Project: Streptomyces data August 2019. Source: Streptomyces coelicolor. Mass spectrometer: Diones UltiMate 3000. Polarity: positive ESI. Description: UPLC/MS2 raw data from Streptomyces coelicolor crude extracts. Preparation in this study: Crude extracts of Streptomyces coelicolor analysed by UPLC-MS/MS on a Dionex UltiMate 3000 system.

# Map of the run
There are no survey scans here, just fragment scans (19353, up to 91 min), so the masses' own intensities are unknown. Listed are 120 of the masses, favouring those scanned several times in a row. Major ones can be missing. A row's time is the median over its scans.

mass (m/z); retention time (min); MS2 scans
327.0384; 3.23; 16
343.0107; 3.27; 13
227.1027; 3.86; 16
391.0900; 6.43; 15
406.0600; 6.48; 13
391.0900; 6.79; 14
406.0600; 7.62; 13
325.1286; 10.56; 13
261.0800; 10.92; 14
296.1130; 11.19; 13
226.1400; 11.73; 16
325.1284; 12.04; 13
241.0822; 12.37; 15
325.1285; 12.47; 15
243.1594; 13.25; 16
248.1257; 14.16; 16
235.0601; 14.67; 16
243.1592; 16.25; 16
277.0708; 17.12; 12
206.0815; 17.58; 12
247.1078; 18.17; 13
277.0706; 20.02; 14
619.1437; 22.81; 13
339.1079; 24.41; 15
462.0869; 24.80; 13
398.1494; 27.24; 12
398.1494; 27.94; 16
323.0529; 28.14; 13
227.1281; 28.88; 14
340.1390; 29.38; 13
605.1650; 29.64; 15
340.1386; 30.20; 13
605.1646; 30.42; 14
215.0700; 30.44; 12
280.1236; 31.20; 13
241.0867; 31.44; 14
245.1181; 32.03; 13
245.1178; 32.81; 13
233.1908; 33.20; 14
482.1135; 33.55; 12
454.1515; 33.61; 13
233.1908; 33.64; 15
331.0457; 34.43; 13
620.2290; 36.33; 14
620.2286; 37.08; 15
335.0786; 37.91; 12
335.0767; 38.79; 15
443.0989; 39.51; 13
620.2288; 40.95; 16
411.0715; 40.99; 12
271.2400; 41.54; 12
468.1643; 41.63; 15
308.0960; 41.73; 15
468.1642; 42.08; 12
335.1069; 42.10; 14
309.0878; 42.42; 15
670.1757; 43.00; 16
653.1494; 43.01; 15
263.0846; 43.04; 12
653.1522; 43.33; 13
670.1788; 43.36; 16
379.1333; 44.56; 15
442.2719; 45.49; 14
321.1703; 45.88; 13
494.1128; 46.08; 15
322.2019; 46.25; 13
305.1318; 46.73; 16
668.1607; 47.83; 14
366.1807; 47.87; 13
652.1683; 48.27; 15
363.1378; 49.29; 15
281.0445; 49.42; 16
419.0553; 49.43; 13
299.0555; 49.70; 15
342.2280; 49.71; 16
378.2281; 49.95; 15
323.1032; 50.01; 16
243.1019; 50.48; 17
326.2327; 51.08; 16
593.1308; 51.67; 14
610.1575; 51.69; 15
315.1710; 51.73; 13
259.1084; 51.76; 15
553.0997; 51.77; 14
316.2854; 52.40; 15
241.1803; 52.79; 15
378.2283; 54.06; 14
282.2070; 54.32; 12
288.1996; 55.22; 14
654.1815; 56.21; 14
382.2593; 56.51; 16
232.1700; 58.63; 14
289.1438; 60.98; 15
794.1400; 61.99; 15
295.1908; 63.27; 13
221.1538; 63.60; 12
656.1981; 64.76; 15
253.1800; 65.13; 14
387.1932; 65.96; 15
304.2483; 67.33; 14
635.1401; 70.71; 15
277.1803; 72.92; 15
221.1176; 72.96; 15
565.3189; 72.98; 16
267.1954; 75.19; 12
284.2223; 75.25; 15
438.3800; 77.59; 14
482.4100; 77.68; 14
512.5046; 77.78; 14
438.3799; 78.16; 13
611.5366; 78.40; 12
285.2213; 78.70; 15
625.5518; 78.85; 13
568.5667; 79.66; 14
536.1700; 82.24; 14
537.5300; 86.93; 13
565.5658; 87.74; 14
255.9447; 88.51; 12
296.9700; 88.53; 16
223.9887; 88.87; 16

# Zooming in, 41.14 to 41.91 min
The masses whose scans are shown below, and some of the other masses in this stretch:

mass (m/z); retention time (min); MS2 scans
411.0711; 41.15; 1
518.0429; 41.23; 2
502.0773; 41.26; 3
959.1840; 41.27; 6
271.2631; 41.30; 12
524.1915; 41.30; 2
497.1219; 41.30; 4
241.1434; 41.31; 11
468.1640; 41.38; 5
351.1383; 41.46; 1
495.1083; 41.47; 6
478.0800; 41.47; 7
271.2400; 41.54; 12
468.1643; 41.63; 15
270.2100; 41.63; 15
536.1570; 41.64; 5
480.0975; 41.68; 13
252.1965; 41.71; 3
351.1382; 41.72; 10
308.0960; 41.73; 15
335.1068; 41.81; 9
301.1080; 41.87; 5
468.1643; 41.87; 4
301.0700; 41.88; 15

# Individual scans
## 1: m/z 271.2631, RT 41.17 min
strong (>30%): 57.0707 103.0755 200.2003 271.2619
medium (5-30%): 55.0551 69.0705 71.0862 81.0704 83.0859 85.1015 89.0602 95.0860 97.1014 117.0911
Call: Likely formula C17H34O2 ([M+H]+, ion C17H35O2+).
Chance of each structure for C17H34O2 [M+H]+:
- 37% Methyl hexadecanoate, CCCCCCCCCCCCCCCC(=O)OC
- 63% something else
Assigned peaks:
- m/z 271.2619 C17H35O2+ (precursor)
- m/z 117.0911 C6H13O2+
- m/z 103.0755 C5H11O2+
- m/z 97.1014 C7H13+
- m/z 95.0860 C7H11+
- m/z 85.1015 C6H13+
- m/z 83.0859 C6H11+
- m/z 81.0704 C6H9+
- m/z 71.0862 C5H11+
- m/z 69.0705 C5H9+
- m/z 57.0707 C4H9+
- m/z 55.0551 C4H7+

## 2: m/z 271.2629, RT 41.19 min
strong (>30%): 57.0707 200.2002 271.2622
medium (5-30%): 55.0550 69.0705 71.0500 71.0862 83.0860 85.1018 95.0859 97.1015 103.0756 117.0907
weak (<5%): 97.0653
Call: Likely formula C17H34O2 ([M+H]+, ion C17H35O2+).
Assigned peaks:
- m/z 271.2622 C17H35O2+ (precursor)
- m/z 117.0907 C6H13O2+
- m/z 103.0756 C5H11O2+
- m/z 97.1015 C7H13+
- m/z 97.0653 C6H9O+
- m/z 95.0859 C7H11+
- m/z 85.1018 C6H13+
- m/z 83.0860 C6H11+
- m/z 71.0862 C5H11+
- m/z 71.0500 C4H7O+
- m/z 69.0705 C5H9+
- m/z 57.0707 C4H9+
- m/z 55.0550 C4H7+

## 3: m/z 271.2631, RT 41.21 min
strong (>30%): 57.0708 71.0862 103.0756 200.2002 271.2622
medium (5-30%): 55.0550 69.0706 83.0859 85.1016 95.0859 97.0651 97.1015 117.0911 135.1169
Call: Likely formula C17H34O2 ([M+H]+, ion C17H35O2+).
Assigned peaks:
- m/z 271.2622 C17H35O2+ (precursor)
- m/z 135.1169 C10H15+
- m/z 117.0911 C6H13O2+
- m/z 103.0756 C5H11O2+
- m/z 97.1015 C7H13+
- m/z 97.0651 C6H9O+
- m/z 95.0859 C7H11+
- m/z 85.1016 C6H13+
- m/z 83.0859 C6H11+
- m/z 71.0862 C5H11+
- m/z 69.0706 C5H9+
- m/z 57.0708 C4H9+
- m/z 55.0550 C4H7+

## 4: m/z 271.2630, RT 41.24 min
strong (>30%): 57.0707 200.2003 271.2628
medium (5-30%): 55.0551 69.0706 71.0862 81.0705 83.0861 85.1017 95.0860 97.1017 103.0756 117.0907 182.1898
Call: Likely formula C17H34O2 ([M+H]+, ion C17H35O2+).
Assigned peaks:
- m/z 271.2628 C17H35O2+ (precursor)
- m/z 117.0907 C6H13O2+
- m/z 103.0756 C5H11O2+
- m/z 97.1017 C7H13+
- m/z 95.0860 C7H11+
- m/z 85.1017 C6H13+
- m/z 83.0861 C6H11+
- m/z 81.0705 C6H9+
- m/z 71.0862 C5H11+
- m/z 69.0706 C5H9+
- m/z 57.0707 C4H9+
- m/z 55.0551 C4H7+

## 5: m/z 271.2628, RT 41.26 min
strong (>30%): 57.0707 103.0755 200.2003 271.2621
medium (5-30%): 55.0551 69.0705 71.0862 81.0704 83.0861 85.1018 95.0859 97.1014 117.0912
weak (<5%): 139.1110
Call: Likely formula C17H34O2 ([M+H]+, ion C17H35O2+).
Assigned peaks:
- m/z 271.2621 C17H35O2+ (precursor)
- m/z 139.1110 C9H15O+
- m/z 117.0912 C6H13O2+
- m/z 103.0755 C5H11O2+
- m/z 97.1014 C7H13+
- m/z 95.0859 C7H11+
- m/z 85.1018 C6H13+
- m/z 83.0861 C6H11+
- m/z 81.0704 C6H9+
- m/z 71.0862 C5H11+
- m/z 69.0705 C5H9+
- m/z 57.0707 C4H9+
- m/z 55.0551 C4H7+

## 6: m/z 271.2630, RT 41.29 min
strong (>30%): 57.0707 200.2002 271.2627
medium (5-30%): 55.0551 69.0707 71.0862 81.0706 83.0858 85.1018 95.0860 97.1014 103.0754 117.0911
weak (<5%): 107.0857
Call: Likely formula C17H34O2 ([M+H]+, ion C17H35O2+).

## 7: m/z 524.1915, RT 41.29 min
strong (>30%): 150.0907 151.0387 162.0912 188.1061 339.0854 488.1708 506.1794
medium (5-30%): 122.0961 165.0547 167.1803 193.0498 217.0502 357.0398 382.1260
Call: Tentative composition C28H30NO9+.
Assigned peaks:
- m/z 506.1794 C28H28NO8+ loss of H2O
- m/z 488.1708 C28H26NO7+ loss of 2 H2O
- m/z 382.1260 C21H20NO6+
- m/z 339.0854 C19H15O6+
- m/z 217.0502 C12H9O4+
- m/z 193.0498 C10H9O4+
- m/z 188.1061 C12H14NO+
- m/z 165.0547 C9H9O3+
- m/z 162.0912 C10H12NO+
- m/z 151.0387 C8H7O3+
- m/z 150.0907 C9H12NO+
- m/z 122.0961 C8H12N+

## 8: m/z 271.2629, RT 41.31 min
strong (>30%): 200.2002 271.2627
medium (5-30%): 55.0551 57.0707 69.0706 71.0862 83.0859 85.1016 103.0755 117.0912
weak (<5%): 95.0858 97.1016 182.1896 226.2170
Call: Likely formula C17H34O2 ([M+H]+, ion C17H35O2+).

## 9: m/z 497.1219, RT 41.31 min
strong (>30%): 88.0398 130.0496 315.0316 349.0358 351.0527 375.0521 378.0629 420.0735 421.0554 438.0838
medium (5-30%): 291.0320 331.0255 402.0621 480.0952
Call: Composition C21H25N2O10S+; not identified further. This ion alone may not settle the call.
Assigned peaks:
- m/z 480.0952 C21H22NO10S+ loss of NH3
- m/z 438.0838 C19H20NO9S+ loss of C2H5NO
- m/z 420.0735 C19H18NO8S+ loss of C2H7NO2
- m/z 402.0621 C19H16NO7S+
- m/z 378.0629 C17H16NO7S+
- m/z 375.0521 C18H15O7S+
- m/z 351.0527 C16H15O7S+
- m/z 349.0358 C16H13O7S+
- m/z 331.0255 C16H11O6S+
- m/z 315.0316 C16H11O5S+
- m/z 291.0320 C14H11O5S+
- m/z 130.0496 C5H8NO3+
- m/z 88.0398 C3H6NO2+

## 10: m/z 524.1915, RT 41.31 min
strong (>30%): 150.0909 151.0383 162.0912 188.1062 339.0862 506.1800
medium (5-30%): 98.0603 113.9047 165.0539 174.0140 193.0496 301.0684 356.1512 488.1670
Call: Tentative composition C28H30NO9+.
Assigned peaks:
- m/z 506.1800 C28H28NO8+ loss of H2O
- m/z 488.1670 C28H26NO7+ loss of 2 H2O
- m/z 339.0862 C19H15O6+
- m/z 193.0496 C10H9O4+
- m/z 188.1062 C12H14NO+
- m/z 165.0539 C9H9O3+
- m/z 162.0912 C10H12NO+
- m/z 151.0383 C8H7O3+
- m/z 150.0909 C9H12NO+
- m/z 98.0603 C5H8NO+

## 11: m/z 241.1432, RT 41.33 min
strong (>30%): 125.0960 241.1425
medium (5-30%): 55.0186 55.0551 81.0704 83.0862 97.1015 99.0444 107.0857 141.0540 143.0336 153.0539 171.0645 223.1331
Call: Composition C13H21O4+; not identified further.
Assigned peaks:
- m/z 241.1425 C13H21O4+ (precursor)
- m/z 223.1331 C13H19O3+ loss of H2O
- m/z 171.0645 C8H11O4+ loss of C5H10
- m/z 153.0539 C8H9O3+ loss of C5H12O
- m/z 143.0336 C6H7O4+ loss of C7H14
- m/z 141.0540 C7H9O3+
- m/z 125.0960 C8H13O+
- m/z 107.0857 C8H11+
- m/z 99.0444 C5H7O2+
- m/z 97.1015 C7H13+
- m/z 83.0862 C6H11+
- m/z 81.0704 C6H9+
- m/z 55.0551 C4H7+
- m/z 55.0186 C3H3O+

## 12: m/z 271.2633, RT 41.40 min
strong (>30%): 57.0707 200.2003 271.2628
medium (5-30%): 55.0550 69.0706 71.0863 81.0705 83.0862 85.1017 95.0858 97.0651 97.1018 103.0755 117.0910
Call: Likely formula C17H34O2 ([M+H]+, ion C17H35O2+).
Assigned peaks:
- m/z 271.2628 C17H35O2+ (precursor)
- m/z 117.0910 C6H13O2+
- m/z 103.0755 C5H11O2+
- m/z 97.1018 C7H13+
- m/z 97.0651 C6H9O+
- m/z 95.0858 C7H11+
- m/z 85.1017 C6H13+
- m/z 83.0862 C6H11+
- m/z 81.0705 C6H9+
- m/z 71.0863 C5H11+
- m/z 69.0706 C5H9+
- m/z 57.0707 C4H9+
- m/z 55.0550 C4H7+

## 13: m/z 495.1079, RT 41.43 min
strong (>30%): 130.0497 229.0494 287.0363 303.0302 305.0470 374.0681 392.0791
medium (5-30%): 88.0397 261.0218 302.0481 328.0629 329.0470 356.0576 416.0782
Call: Ranked ion formulas (unconfirmed): C21H23N2O10S+, score 0.13. Small ions: 130.0497 C5H8NO3+, 88.0397 C3H6NO2+.

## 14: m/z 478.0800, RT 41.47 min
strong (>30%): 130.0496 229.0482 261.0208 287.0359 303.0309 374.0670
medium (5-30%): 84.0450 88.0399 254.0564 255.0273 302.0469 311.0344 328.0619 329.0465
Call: Ranked ion formulas (unconfirmed): C21H20NO10S+, score 0.74. Assuming C21H20NO10S+: assigned ions: 329.0465 C17H13O5S+, 328.0619 C17H14NO4S+, 303.0309 C15H11O5S+, 302.0469 C15H12NO4S+, 287.0359 C15H11O4S+, 261.0208 C13H9O4S+, 229.0482 C13H9O4+. Neutral losses: C6H8O6 to 302.0469.

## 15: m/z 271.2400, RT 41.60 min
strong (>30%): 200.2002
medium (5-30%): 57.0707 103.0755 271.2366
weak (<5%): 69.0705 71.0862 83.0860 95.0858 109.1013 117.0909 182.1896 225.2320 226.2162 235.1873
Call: Tentative composition C15H31N2O2+. A better scan would help confirm this.
Assigned peaks:
- m/z 271.2366 C15H31N2O2+ (precursor)
- m/z 200.2002 C12H26NO+ loss of C3H5NO
- m/z 182.1896 C12H24N+ loss of C3H7NO2
- m/z 103.0755 C5H11O2+
- m/z 83.0860 C6H11+
- m/z 71.0862 C5H11+
- m/z 57.0707 C4H9+

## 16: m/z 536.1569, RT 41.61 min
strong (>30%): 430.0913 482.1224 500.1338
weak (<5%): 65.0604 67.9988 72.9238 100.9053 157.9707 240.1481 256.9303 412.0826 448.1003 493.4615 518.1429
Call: Neutral losses: 2 H2O to 500.1338, 3 H2O to 482.1224.

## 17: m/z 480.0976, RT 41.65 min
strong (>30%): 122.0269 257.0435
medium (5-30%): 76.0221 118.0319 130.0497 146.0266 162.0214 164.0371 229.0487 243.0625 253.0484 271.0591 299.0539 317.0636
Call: Likely formula C21H21NO10S ([M+H]+, ion C21H22NO10S+). Class: Carboxylic acids and derivatives.
Assigned peaks:
- m/z 299.0539 C16H11O6+
- m/z 271.0591 C15H11O5+
- m/z 257.0435 C14H9O5+
- m/z 253.0484 C15H9O4+
- m/z 229.0487 C13H9O4+
- m/z 164.0371 C5H10NO3S+
- m/z 162.0214 C5H8NO3S+
- m/z 146.0266 C5H8NO2S+
- m/z 130.0497 C5H8NO3+
- m/z 122.0269 C3H8NO2S+
- m/z 118.0319 C4H8NOS+
- m/z 76.0221 C2H6NS+

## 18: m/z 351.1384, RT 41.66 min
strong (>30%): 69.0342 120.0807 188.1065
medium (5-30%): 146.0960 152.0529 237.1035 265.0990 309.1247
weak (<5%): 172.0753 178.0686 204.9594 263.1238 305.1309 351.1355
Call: Likely formula C17H22N2O4S ([M+H]+, ion C17H23N2O4S+).
Assigned peaks:
- m/z 351.1355 C17H23N2O4S+ (precursor)
- m/z 309.1247 C15H21N2O3S+ loss of C2H2O
- m/z 265.0990 C13H17N2O2S+ loss of C4H6O2
- m/z 188.1065 C12H14NO+
- m/z 152.0529 C8H10NS+
- m/z 146.0960 C10H12N+
- m/z 120.0807 C8H10N+
- m/z 69.0342 C4H5O+

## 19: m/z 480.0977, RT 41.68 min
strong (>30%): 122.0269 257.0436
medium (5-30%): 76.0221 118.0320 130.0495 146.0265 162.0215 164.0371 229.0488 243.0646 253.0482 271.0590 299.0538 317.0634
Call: Likely formula C21H21NO10S ([M+H]+, ion C21H22NO10S+).
Assigned peaks:
- m/z 271.0590 C15H11O5+
- m/z 257.0436 C14H9O5+
- m/z 253.0482 C15H9O4+
- m/z 243.0646 C14H11O4+
- m/z 229.0488 C13H9O4+
- m/z 164.0371 C5H10NO3S+
- m/z 162.0215 C5H8NO3S+
- m/z 146.0265 C5H8NO2S+
- m/z 130.0495 C5H8NO3+
- m/z 122.0269 C3H8NO2S+
- m/z 118.0320 C4H8NOS+
- m/z 76.0221 C2H6NS+

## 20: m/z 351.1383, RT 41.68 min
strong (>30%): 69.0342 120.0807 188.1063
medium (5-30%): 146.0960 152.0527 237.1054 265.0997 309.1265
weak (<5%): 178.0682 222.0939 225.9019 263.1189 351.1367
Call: Likely formula C17H22N2O4S ([M+H]+, ion C17H23N2O4S+).
Assigned peaks:
- m/z 351.1367 C17H23N2O4S+ (precursor)
- m/z 309.1265 C15H21N2O3S+ loss of C2H2O
- m/z 265.0997 C13H17N2O2S+ loss of C4H6O2
- m/z 237.1054 C12H17N2OS+
- m/z 188.1063 C12H14NO+
- m/z 178.0682 C10H12NS+
- m/z 152.0527 C8H10NS+
- m/z 146.0960 C10H12N+
- m/z 120.0807 C8H10N+
- m/z 69.0342 C4H5O+

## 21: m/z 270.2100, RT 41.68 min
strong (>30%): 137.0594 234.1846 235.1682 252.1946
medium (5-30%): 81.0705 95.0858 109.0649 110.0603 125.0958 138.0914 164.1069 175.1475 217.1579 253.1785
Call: Unassigned.

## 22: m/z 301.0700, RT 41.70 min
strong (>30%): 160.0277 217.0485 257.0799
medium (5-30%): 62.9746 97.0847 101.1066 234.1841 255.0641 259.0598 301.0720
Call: Composition C16H13O6+; not identified further.
Assigned peaks:
- m/z 301.0720 C16H13O6+ (precursor)
- m/z 259.0598 C14H11O5+ loss of C2H2O
- m/z 257.0799 C15H13O4+ loss of CO2
- m/z 255.0641 C15H11O4+ loss of CH2O2
- m/z 217.0485 C12H9O4+ loss of C4H4O2

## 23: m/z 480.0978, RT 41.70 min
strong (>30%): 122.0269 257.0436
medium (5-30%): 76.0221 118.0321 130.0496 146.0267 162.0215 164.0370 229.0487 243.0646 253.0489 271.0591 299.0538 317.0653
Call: Likely formula C21H21NO10S ([M+H]+, ion C21H22NO10S+). Class: Carboxylic acids and derivatives.
Assigned peaks:
- m/z 317.0653 C16H13O7+
- m/z 299.0538 C16H11O6+
- m/z 271.0591 C15H11O5+
- m/z 257.0436 C14H9O5+
- m/z 253.0489 C15H9O4+
- m/z 243.0646 C14H11O4+
- m/z 229.0487 C13H9O4+
- m/z 164.0370 C5H10NO3S+
- m/z 162.0215 C5H8NO3S+
- m/z 146.0267 C5H8NO2S+
- m/z 130.0496 C5H8NO3+
- m/z 122.0269 C3H8NO2S+
- m/z 118.0321 C4H8NOS+
- m/z 76.0221 C2H6NS+

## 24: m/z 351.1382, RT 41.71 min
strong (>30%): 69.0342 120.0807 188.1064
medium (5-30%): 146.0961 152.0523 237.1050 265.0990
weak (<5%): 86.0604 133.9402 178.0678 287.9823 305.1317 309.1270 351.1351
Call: Likely formula C17H22N2O4S ([M+H]+, ion C17H23N2O4S+).
Assigned peaks:
- m/z 351.1351 C17H23N2O4S+ (precursor)
- m/z 305.1317 C16H21N2O2S+ loss of CH2O2
- m/z 265.0990 C13H17N2O2S+ loss of C4H6O2
- m/z 237.1050 C12H17N2OS+
- m/z 188.1064 C12H14NO+
- m/z 152.0523 C8H10NS+
- m/z 146.0961 C10H12N+
- m/z 120.0807 C8H10N+
- m/z 69.0342 C4H5O+

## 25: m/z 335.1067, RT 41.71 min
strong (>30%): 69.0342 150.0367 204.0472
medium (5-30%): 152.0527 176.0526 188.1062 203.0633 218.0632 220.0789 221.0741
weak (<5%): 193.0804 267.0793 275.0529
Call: Composition C16H19N2O4S+; not identified further.
Assigned peaks:
- m/z 221.0741 C11H13N2OS+
- m/z 220.0789 C12H14NOS+
- m/z 218.0632 C12H12NOS+
- m/z 204.0472 C11H10NOS+
- m/z 203.0633 C11H11N2S+
- m/z 188.1062 C12H14NO+
- m/z 176.0526 C10H10NS+
- m/z 152.0527 C8H10NS+
- m/z 150.0367 C8H8NS+
- m/z 69.0342 C4H5O+

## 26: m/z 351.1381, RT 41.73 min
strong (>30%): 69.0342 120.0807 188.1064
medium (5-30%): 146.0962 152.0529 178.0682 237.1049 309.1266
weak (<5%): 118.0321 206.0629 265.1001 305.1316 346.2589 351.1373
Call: Likely formula C17H22N2O4S ([M+H]+, ion C17H23N2O4S+). Class: Carboxylic acids and derivatives.
Assigned peaks:
- m/z 351.1373 C17H23N2O4S+ (precursor)
- m/z 309.1266 C15H21N2O3S+ loss of C2H2O
- m/z 305.1316 C16H21N2O2S+ loss of CH2O2
- m/z 265.1001 C13H17N2O2S+ loss of C4H6O2
- m/z 237.1049 C12H17N2OS+
- m/z 188.1064 C12H14NO+
- m/z 178.0682 C10H12NS+
- m/z 152.0529 C8H10NS+
- m/z 146.0962 C10H12N+
- m/z 120.0807 C8H10N+
- m/z 69.0342 C4H5O+

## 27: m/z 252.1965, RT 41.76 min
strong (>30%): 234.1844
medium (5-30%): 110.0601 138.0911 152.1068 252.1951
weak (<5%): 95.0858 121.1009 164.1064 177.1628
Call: Composition C15H26NO2+; not identified further.
Assigned peaks:
- m/z 252.1951 C15H26NO2+ (precursor)
- m/z 234.1844 C15H24NO+ loss of H2O
- m/z 152.1068 C9H14NO+
- m/z 138.0911 C8H12NO+
- m/z 110.0601 C6H8NO+

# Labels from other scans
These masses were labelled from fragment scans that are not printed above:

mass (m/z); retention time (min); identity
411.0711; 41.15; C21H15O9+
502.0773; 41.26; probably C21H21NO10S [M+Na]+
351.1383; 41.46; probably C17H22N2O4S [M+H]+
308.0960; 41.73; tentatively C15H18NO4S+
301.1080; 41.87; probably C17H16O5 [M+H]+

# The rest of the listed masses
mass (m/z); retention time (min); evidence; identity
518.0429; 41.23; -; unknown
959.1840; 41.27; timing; probably [2M+H]+ of the molecule that gives 502.0773 (C21H21NO10S)
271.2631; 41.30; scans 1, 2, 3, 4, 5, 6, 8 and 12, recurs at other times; probably C17H34O2 [M+H]+ (perhaps background, or a peak's tail)
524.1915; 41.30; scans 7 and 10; tentatively C28H30NO9+
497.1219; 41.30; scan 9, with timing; probably [M+NH4]+ of the molecule that gives 502.0773 (C21H21NO10S)
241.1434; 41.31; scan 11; C13H21O4+
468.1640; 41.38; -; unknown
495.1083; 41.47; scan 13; unknown
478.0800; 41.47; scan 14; unknown
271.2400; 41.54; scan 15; tentatively C15H31N2O2+
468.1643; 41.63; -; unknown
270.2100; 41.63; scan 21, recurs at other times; unknown (perhaps background, or a peak's tail)
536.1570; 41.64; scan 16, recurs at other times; unknown (perhaps background, or a peak's tail)
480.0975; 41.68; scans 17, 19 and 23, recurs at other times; probably C21H21NO10S [M+H]+ (perhaps background, or a peak's tail)
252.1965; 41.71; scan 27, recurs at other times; C15H26NO2+ (perhaps background, or a peak's tail)
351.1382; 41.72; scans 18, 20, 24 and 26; probably C17H22N2O4S [M+H]+
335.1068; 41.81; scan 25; C16H19N2O4S+
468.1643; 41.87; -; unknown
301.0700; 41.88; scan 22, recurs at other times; C16H13O6+ (perhaps background, or a peak's tail)

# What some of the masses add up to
- At 41.26 min, 3 masses probably come from one molecule, C21H21NO10S: 502.0773 [M+Na]+, 497.1219 [M+NH4]+ and 959.1840 [2M+H]+.